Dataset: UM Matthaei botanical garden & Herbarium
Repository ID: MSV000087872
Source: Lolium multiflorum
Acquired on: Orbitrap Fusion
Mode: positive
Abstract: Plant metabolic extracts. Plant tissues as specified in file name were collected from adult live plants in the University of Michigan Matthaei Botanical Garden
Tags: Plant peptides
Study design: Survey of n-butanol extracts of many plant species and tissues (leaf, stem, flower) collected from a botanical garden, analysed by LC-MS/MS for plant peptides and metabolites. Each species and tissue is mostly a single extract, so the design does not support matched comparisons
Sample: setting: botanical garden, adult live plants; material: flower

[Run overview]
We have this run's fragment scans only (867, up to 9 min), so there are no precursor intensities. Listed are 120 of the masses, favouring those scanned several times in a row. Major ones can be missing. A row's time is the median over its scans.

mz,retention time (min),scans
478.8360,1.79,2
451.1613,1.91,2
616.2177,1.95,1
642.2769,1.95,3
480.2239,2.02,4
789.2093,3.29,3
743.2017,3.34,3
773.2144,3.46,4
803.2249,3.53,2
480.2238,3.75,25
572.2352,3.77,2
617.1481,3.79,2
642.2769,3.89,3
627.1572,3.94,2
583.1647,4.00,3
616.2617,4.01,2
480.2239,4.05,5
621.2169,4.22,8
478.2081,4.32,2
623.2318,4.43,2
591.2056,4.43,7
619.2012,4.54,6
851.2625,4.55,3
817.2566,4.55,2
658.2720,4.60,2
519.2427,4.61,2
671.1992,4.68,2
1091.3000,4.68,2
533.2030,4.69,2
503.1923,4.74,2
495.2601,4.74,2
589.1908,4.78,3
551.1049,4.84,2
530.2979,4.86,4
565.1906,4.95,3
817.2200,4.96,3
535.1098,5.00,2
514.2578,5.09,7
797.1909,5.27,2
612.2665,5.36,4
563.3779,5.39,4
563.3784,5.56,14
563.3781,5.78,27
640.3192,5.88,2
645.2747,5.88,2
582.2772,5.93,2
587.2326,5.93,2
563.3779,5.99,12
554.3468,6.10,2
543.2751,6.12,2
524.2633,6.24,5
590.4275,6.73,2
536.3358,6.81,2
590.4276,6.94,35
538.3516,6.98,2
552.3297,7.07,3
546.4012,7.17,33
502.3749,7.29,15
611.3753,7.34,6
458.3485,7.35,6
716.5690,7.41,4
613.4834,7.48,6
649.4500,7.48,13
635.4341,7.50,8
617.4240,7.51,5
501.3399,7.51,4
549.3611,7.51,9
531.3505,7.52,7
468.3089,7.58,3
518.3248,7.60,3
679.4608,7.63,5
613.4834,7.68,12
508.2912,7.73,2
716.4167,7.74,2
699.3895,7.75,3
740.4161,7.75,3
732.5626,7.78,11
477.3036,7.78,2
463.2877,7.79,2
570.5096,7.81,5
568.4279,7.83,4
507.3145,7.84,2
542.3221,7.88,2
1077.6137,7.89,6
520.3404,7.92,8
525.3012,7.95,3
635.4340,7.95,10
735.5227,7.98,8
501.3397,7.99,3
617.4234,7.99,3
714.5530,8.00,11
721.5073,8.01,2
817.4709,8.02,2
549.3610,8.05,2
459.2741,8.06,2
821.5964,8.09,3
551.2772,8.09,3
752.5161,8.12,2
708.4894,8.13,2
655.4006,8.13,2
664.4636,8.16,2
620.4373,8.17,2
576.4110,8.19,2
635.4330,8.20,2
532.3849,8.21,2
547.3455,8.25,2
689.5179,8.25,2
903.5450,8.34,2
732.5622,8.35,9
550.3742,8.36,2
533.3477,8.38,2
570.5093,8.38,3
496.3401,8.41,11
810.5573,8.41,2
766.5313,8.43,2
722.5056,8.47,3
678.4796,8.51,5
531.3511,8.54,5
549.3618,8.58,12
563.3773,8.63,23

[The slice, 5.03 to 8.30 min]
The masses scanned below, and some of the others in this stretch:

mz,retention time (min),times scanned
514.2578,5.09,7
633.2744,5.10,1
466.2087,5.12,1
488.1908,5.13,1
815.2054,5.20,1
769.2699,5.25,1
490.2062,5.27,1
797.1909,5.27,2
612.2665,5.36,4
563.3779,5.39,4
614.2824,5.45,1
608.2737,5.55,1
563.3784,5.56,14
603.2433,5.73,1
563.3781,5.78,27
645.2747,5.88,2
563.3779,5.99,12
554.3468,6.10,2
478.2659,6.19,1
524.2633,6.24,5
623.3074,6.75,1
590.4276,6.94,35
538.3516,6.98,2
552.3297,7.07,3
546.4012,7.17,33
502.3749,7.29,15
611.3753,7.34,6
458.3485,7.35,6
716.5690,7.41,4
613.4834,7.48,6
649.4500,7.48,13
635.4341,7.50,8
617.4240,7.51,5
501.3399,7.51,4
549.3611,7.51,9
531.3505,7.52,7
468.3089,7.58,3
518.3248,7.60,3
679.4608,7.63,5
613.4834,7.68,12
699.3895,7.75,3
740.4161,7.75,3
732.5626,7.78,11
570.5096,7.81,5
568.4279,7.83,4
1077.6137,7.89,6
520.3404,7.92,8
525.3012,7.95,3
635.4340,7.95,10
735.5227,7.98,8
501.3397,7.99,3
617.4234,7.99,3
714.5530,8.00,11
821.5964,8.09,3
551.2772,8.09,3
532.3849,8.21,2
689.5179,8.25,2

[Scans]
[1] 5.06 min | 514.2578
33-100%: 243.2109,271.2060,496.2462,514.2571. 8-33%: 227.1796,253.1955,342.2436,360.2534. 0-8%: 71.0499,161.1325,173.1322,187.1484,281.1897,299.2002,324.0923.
Tentative formulas, best first: C25H41NO8P+ 0.76; C30H37NNaO5+ 0.20. Top candidate: [M+H]+ of C25H40NO8P. Assuming C25H41NO8P+: fragment formulas: 496.2462 C25H39NO7P+, 342.2436 C22H32NO2+, 299.2002 C13H32O5P+, 271.2060 C19H27O+, 253.1955 C19H25+, 243.2109 C18H27+, 227.1796 C17H23+, 187.1484 C14H19+, 161.1325 C12H17+, 71.0499 C4H7O+. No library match.

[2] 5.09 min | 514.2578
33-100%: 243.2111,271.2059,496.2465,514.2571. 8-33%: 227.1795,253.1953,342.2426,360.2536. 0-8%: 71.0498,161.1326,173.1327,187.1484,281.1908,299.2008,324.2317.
Fragments with one fitting formula: 173.1327 C13H17+, 161.1326 C12H17+. Formula: undetermined. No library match.

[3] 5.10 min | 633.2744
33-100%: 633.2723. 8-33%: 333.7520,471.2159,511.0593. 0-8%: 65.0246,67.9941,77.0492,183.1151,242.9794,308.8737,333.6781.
Ion formula probably C27H46NaO15+. This ion alone may not settle the call.

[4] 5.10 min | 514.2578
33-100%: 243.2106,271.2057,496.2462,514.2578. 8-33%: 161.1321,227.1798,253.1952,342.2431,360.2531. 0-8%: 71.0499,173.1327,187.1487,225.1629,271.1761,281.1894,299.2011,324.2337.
Fragments with one fitting formula: 173.1327 C13H17+, 71.0499 C4H7O+. Formula: undetermined. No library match.

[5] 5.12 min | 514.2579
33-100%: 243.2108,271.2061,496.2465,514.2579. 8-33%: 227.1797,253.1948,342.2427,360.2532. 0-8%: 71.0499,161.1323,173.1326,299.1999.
Tentative formulas, best first: C25H41NO8P+ 0.82; C30H37NNaO5+ 0.16. Top candidate: [M+H]+ of C25H40NO8P. Assuming C25H41NO8P+: fragment formulas: 496.2465 C25H39NO7P+, 299.1999 C13H32O5P+, 271.2061 C19H27O+, 253.1948 C12H30O3P+, 243.2108 C18H27+, 227.1797 C17H23+, 173.1326 C13H17+, 71.0499 C4H7O+. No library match.

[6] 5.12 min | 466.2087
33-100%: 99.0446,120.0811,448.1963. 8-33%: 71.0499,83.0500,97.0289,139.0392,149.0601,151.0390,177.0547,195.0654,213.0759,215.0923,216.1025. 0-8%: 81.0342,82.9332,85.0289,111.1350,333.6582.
Ion formula probably C23H32NO9+.
Peaks:
216.1025 = C13H14NO2+
215.0923 = C10H15O5+
213.0759 = C10H13O5+
195.0654 = C10H11O4+
177.0547 = C10H9O3+
151.0390 = C8H7O3+
149.0601 = C9H9O2+
139.0392 = C7H7O3+
120.0811 = C8H10N+
99.0446 = C5H7O2+
97.0289 = C5H5O2+
85.0289 = C4H5O2+
83.0500 = C5H7O+
81.0342 = C5H5O+
71.0499 = C4H7O+

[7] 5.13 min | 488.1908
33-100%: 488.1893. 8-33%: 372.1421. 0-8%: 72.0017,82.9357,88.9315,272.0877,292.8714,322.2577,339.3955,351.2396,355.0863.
Ion formula probably C23H31NNaO9+. This ion alone may not settle the call.
Peaks:
488.1893 = C23H31NNaO9+ precursor
372.1421 = C18H23NNaO6+

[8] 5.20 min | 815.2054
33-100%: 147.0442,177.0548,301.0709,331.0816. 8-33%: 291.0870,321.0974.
Likely COc1cc(-c2cc(=O)c3c(O)cc(OC4OC(C(=O)O)C(O)C(O)C4OC4OC(COC(=O)C=Cc5ccc(O)cc5)C(O)C(O)C4O)cc3o2)cc(OC)c1O or a close isomer (C38H38O20, [M+H]+). Class: Flavonoids.
Peaks:
331.0816 = C17H15O7+
321.0974 = C16H17O7+
301.0709 = C16H13O6+
291.0870 = C15H15O6+
177.0548 = C10H9O3+
147.0442 = C9H7O2+

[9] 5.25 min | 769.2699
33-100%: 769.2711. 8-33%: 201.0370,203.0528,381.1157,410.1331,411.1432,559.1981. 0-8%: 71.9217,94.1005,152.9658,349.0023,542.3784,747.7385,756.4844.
C37H46NaO16+; most likely C37H46O16 as [M+Na]+. No structure assigned. Class: Lignan glycosides.
Peaks:
769.2711 = C37H46NaO16+ precursor
559.1981 = C30H32NaO9+
411.1432 = C21H24NaO7+
410.1331 = C30H18O2+•
349.0023 = C9H10NaO13+
203.0528 = C6H12NaO6+
201.0370 = C6H10NaO6+

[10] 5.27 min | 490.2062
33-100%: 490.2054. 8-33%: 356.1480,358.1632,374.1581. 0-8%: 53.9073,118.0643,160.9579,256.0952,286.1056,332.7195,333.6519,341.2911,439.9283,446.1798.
Tentative formulas, best first: C23H33NNaO9+ 0.24. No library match.

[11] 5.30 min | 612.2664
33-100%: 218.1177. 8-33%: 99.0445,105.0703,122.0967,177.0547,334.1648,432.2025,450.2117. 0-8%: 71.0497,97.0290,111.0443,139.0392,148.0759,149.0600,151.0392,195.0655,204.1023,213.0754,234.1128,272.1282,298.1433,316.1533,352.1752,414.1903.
Ion formula probably C29H42NO13+.
Peaks:
450.2117 = C20H34O11+•
432.2025 = C23H30NO7+
218.1177 = C13H16NO2+
204.1023 = C12H14NO2+
177.0547 = C10H9O3+
139.0392 = C7H7O3+
122.0967 = C8H12N+
105.0703 = C8H9+
99.0445 = C5H7O2+
71.0497 = C4H7O+

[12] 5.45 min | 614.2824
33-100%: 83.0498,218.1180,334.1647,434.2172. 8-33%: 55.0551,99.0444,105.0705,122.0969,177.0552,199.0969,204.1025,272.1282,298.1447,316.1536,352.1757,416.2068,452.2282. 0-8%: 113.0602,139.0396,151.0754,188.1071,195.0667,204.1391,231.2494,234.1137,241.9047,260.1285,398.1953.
Ion formula probably C29H44NO13+. A better scan would help confirm this.
Peaks:
452.2282 = C23H34NO8+
434.2172 = C20H34O10+•
416.2068 = C20H32O9+•
352.1757 = C18H26NO6+
316.1536 = C15H24O7+•
298.1447 = C18H20NO3+
260.1285 = C15H18NO3+
234.1137 = C13H16NO3+
218.1180 = C13H16NO2+
204.1391 = C13H18NO+
204.1025 = C12H14NO2+
199.0969 = C10H15O4+
195.0667 = C10H11O4+
188.1071 = C12H14NO+
177.0552 = C10H9O3+
151.0754 = C9H11O2+
139.0396 = C7H7O3+
113.0602 = C6H9O2+
105.0705 = C8H9+
99.0444 = C5H7O2+
83.0498 = C5H7O+
55.0551 = C4H7+

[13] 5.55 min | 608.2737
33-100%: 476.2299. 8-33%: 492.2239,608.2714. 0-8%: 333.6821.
Tentative formulas, best first: C34H39N3NaO6+ 0.09. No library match.

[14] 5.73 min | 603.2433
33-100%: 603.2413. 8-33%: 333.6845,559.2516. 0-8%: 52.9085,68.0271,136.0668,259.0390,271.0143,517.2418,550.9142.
Ion formula probably C29H40NaO12+. A better scan would help confirm this.

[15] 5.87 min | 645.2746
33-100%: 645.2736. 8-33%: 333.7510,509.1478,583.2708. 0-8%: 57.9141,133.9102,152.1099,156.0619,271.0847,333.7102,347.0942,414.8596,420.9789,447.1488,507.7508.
The ion is C28H46NaO15+. This ion alone may not settle the call.

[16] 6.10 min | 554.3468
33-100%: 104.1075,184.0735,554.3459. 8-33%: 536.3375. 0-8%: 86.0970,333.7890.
A weak lead: PC 18:0;O, C26H52NO9P, [M+H]+.
Peaks:
554.3459 = C26H53NO9P+ precursor
536.3375 = C26H51NO8P+ (loss of H2O)
184.0735 = C5H15NO4P+
104.1075 = C5H14NO+
86.0970 = C5H12N+

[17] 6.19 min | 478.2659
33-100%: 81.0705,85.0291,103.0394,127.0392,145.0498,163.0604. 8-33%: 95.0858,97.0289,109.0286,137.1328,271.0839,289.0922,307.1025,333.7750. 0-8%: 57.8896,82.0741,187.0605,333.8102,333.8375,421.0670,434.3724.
[M+NH4]+ of C22H36O10; a weak lead is C=CC(C)(CCC=C(C)C)OC1OC(COC(=O)CC(C)(O)CC(=O)O)C(O)C(O)C1O or something close to it. Class: Saccharolipids.
Structure candidates for C22H36O10 [M+NH4]+, most likely first:
C=CC(C)(CCC=C(C)C)OC1OC(COC(=O)CC(C)(O)CC(=O)O)C(O)C(O)C1O (0.37)
CC(C)=CCCC(C)=CCOC1OC(COC(=O)CC(C)(O)CC(=O)O)C(O)C(O)C1O (in silico) (0.03)
other (0.60)
Peaks:
289.0922 = C12H17O8+
187.0605 = C8H11O5+
163.0604 = C6H11O5+
145.0498 = C6H9O4+
137.1328 = C10H17+
127.0392 = C6H7O3+
109.0286 = C6H5O2+
103.0394 = C4H7O3+
97.0289 = C5H5O2+
95.0858 = C7H11+
85.0291 = C4H5O2+
81.0705 = C6H9+

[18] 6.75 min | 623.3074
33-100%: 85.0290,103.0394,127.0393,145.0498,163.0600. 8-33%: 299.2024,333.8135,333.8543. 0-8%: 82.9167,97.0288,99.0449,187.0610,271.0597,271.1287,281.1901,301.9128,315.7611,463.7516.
Ion formula probably C32H47O12+.
Peaks:
299.2024 = C20H27O2+
187.0610 = C8H11O5+
163.0600 = C6H11O5+
145.0498 = C6H9O4+
127.0393 = C6H7O3+
103.0394 = C4H7O3+
99.0449 = C5H7O2+
97.0288 = C5H5O2+
85.0290 = C4H5O2+

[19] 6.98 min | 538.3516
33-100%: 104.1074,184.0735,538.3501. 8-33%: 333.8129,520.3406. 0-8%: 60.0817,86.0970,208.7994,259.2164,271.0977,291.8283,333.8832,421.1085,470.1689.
Likely the lipid LPC 18:1;O (C26H52NO8P, [M+H]+).
Peaks:
538.3501 = C26H53NO8P+ precursor
520.3406 = C26H51NO7P+ (loss of H2O)
184.0735 = C5H15NO4P+
104.1074 = C5H14NO+
86.0970 = C5H12N+

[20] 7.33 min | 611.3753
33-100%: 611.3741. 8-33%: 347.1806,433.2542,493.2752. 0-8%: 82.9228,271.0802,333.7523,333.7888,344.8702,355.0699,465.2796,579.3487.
Tentative formulas, best first: C40H51O5+ 0.16. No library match.

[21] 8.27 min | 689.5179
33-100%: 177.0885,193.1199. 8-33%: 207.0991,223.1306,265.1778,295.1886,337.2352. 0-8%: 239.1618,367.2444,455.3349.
Formula: undetermined. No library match.

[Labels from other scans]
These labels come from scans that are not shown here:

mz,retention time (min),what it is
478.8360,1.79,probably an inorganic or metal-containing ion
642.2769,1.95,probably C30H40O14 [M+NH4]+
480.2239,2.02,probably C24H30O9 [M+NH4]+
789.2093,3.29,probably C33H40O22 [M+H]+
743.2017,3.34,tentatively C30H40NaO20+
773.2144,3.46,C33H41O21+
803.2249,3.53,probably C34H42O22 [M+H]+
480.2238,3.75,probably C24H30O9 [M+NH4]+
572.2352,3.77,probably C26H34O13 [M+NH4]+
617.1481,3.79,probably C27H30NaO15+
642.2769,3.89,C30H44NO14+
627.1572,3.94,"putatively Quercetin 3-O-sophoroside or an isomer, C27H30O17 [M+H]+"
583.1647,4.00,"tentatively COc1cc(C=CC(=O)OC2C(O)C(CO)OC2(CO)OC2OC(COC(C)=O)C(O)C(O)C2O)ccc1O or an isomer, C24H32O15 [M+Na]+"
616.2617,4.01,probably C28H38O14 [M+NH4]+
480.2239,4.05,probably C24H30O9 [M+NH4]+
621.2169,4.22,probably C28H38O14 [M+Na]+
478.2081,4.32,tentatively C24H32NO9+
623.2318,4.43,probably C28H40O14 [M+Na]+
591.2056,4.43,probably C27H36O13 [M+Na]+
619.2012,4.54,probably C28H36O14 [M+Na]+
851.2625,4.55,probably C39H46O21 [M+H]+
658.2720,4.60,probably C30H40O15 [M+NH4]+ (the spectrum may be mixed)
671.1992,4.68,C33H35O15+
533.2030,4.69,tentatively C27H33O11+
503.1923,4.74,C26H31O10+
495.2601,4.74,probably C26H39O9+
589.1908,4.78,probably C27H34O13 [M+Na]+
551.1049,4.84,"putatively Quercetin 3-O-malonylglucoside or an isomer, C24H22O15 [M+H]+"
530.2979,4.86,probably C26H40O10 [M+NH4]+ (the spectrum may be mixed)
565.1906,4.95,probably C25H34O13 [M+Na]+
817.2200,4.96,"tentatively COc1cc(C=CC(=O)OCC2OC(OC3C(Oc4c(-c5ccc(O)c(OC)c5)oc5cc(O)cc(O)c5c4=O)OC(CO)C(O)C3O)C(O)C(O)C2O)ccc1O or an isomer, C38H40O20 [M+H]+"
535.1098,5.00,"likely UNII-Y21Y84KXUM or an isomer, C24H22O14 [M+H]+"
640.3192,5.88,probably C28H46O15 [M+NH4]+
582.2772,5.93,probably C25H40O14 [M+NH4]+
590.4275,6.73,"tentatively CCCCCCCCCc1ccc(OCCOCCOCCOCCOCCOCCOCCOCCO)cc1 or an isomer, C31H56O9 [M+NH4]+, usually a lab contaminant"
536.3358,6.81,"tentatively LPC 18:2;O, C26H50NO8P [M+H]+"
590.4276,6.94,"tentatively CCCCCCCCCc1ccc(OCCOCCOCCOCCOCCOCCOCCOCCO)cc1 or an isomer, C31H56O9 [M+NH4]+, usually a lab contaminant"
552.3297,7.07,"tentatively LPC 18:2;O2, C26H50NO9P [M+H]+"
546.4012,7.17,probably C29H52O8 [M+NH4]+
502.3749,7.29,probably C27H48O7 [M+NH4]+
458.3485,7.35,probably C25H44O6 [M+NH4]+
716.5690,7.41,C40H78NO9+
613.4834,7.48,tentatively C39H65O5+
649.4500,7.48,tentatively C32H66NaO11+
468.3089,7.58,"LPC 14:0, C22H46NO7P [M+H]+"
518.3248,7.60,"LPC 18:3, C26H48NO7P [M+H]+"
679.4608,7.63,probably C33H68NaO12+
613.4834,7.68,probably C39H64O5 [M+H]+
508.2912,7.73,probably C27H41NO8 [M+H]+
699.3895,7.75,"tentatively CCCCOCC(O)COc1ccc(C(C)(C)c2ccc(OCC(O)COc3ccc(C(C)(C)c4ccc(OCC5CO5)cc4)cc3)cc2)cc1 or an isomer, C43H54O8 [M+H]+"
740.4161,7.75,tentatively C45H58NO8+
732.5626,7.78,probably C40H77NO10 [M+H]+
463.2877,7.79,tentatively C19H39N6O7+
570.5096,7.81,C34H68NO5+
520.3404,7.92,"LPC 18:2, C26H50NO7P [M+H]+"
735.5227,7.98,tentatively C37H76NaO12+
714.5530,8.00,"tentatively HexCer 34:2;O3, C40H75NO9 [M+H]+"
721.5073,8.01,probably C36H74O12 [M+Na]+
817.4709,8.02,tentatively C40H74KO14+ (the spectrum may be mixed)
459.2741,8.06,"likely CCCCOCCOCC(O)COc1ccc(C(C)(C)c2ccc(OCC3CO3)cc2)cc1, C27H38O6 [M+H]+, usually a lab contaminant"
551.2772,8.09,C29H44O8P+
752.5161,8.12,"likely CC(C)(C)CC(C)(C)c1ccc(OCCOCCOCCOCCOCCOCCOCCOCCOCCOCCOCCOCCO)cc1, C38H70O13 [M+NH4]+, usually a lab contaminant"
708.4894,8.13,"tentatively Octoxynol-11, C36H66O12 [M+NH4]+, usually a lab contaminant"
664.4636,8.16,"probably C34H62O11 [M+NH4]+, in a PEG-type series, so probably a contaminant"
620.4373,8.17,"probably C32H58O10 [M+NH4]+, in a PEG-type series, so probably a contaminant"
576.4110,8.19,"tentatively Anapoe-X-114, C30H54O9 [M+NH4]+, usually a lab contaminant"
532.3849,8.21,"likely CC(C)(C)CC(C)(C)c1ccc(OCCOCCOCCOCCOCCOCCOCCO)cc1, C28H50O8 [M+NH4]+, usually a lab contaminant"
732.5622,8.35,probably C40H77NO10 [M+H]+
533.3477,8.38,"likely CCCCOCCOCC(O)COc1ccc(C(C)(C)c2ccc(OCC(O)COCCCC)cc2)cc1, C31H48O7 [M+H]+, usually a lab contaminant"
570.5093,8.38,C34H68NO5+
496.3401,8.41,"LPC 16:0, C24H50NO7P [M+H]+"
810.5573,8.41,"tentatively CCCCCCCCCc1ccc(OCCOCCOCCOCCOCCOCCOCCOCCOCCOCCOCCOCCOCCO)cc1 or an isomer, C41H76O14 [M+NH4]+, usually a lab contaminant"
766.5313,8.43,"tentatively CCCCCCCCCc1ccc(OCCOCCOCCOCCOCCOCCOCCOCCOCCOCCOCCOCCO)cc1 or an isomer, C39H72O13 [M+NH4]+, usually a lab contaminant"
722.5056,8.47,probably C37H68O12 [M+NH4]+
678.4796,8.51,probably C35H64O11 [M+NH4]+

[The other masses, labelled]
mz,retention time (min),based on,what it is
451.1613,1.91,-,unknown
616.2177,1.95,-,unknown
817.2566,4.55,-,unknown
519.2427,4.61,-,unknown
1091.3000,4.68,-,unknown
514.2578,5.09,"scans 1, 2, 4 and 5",unknown
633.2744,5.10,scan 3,tentatively C27H46NaO15+
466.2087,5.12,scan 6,tentatively C23H32NO9+
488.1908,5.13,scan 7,tentatively C23H31NNaO9+
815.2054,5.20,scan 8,"likely COc1cc(-c2cc(=O)c3c(O)cc(OC4OC(C(=O)O)C(O)C(O)C4OC4OC(COC(=O)C=Cc5ccc(O)cc5)C(O)C(O)C4O)cc3o2)cc(OC)c1O or an isomer, C38H38O20 [M+H]+"
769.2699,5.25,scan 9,probably C37H46O16 [M+Na]+
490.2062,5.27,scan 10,unknown
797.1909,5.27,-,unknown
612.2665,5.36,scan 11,tentatively C29H42NO13+
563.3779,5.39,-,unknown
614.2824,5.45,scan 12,tentatively C29H44NO13+
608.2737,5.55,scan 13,unknown
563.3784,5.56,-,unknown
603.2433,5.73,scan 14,tentatively C29H40NaO12+
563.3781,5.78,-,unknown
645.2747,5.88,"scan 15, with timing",probably [M+Na]+ of the molecule that gives 640.3192 (C28H46O15)
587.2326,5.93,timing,probably [M+Na]+ of the molecule that gives 582.2772 (C25H40O14)
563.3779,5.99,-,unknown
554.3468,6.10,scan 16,"tentatively PC 18:0;O, C26H52NO9P [M+H]+"
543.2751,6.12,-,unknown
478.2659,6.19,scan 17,"tentatively C=CC(C)(CCC=C(C)C)OC1OC(COC(=O)CC(C)(O)CC(=O)O)C(O)C(O)C1O or an isomer, C22H36O10 [M+NH4]+"
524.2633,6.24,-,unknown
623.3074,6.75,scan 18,tentatively C32H47O12+
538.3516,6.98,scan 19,"likely LPC 18:1;O, C26H52NO8P [M+H]+"
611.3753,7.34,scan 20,unknown
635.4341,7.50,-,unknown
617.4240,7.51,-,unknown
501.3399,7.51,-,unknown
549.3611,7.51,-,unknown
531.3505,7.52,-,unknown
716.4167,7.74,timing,probably [M+NH4]+ of the molecule that gives 699.3895 (C43H54O8)
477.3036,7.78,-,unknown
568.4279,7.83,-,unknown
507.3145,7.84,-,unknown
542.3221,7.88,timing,probably [M+Na]+ of the molecule that gives 520.3404 (LPC 18:2)
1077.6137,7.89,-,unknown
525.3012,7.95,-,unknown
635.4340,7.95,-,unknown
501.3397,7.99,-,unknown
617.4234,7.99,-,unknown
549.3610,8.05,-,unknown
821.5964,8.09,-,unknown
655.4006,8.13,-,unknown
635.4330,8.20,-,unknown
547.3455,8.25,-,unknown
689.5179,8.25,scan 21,unknown
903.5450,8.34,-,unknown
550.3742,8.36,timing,"probably [M+NH4]+ of the molecule that gives 533.3477 (C31H48O7), usually a lab contaminant"
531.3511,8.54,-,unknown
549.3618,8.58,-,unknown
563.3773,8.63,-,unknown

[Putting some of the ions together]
- At 5.88 min, 2 masses probably come from one molecule, C28H46O15: 640.3192 [M+NH4]+ and 645.2747 [M+Na]+.
- At 5.93 min, 2 masses probably come from one molecule, C25H40O14: 582.2772 [M+NH4]+ and 587.2326 [M+Na]+.
- At 7.75 min, 2 masses probably come from one molecule, tentatively CCCCOCC(O)COc1ccc(C(C)(C)c2ccc(OCC(O)COc3ccc(C(C)(C)c4ccc(OCC5CO5)cc4)cc3)cc2)cc1 or an isomer (C43H54O8): 699.3895 [M+H]+ and 716.4167 [M+NH4]+.
- At 7.92 min, 2 masses probably come from one molecule, LPC 18:2 (C26H50NO7P): 520.3404 [M+H]+ and 542.3221 [M+Na]+.
- At 8.38 min, 2 masses probably come from one molecule, likely CCCCOCCOCC(O)COc1ccc(C(C)(C)c2ccc(OCC(O)COCCCC)cc2)cc1 (C31H48O7), usually a lab contaminant: 533.3477 [M+H]+ and 550.3742 [M+NH4]+.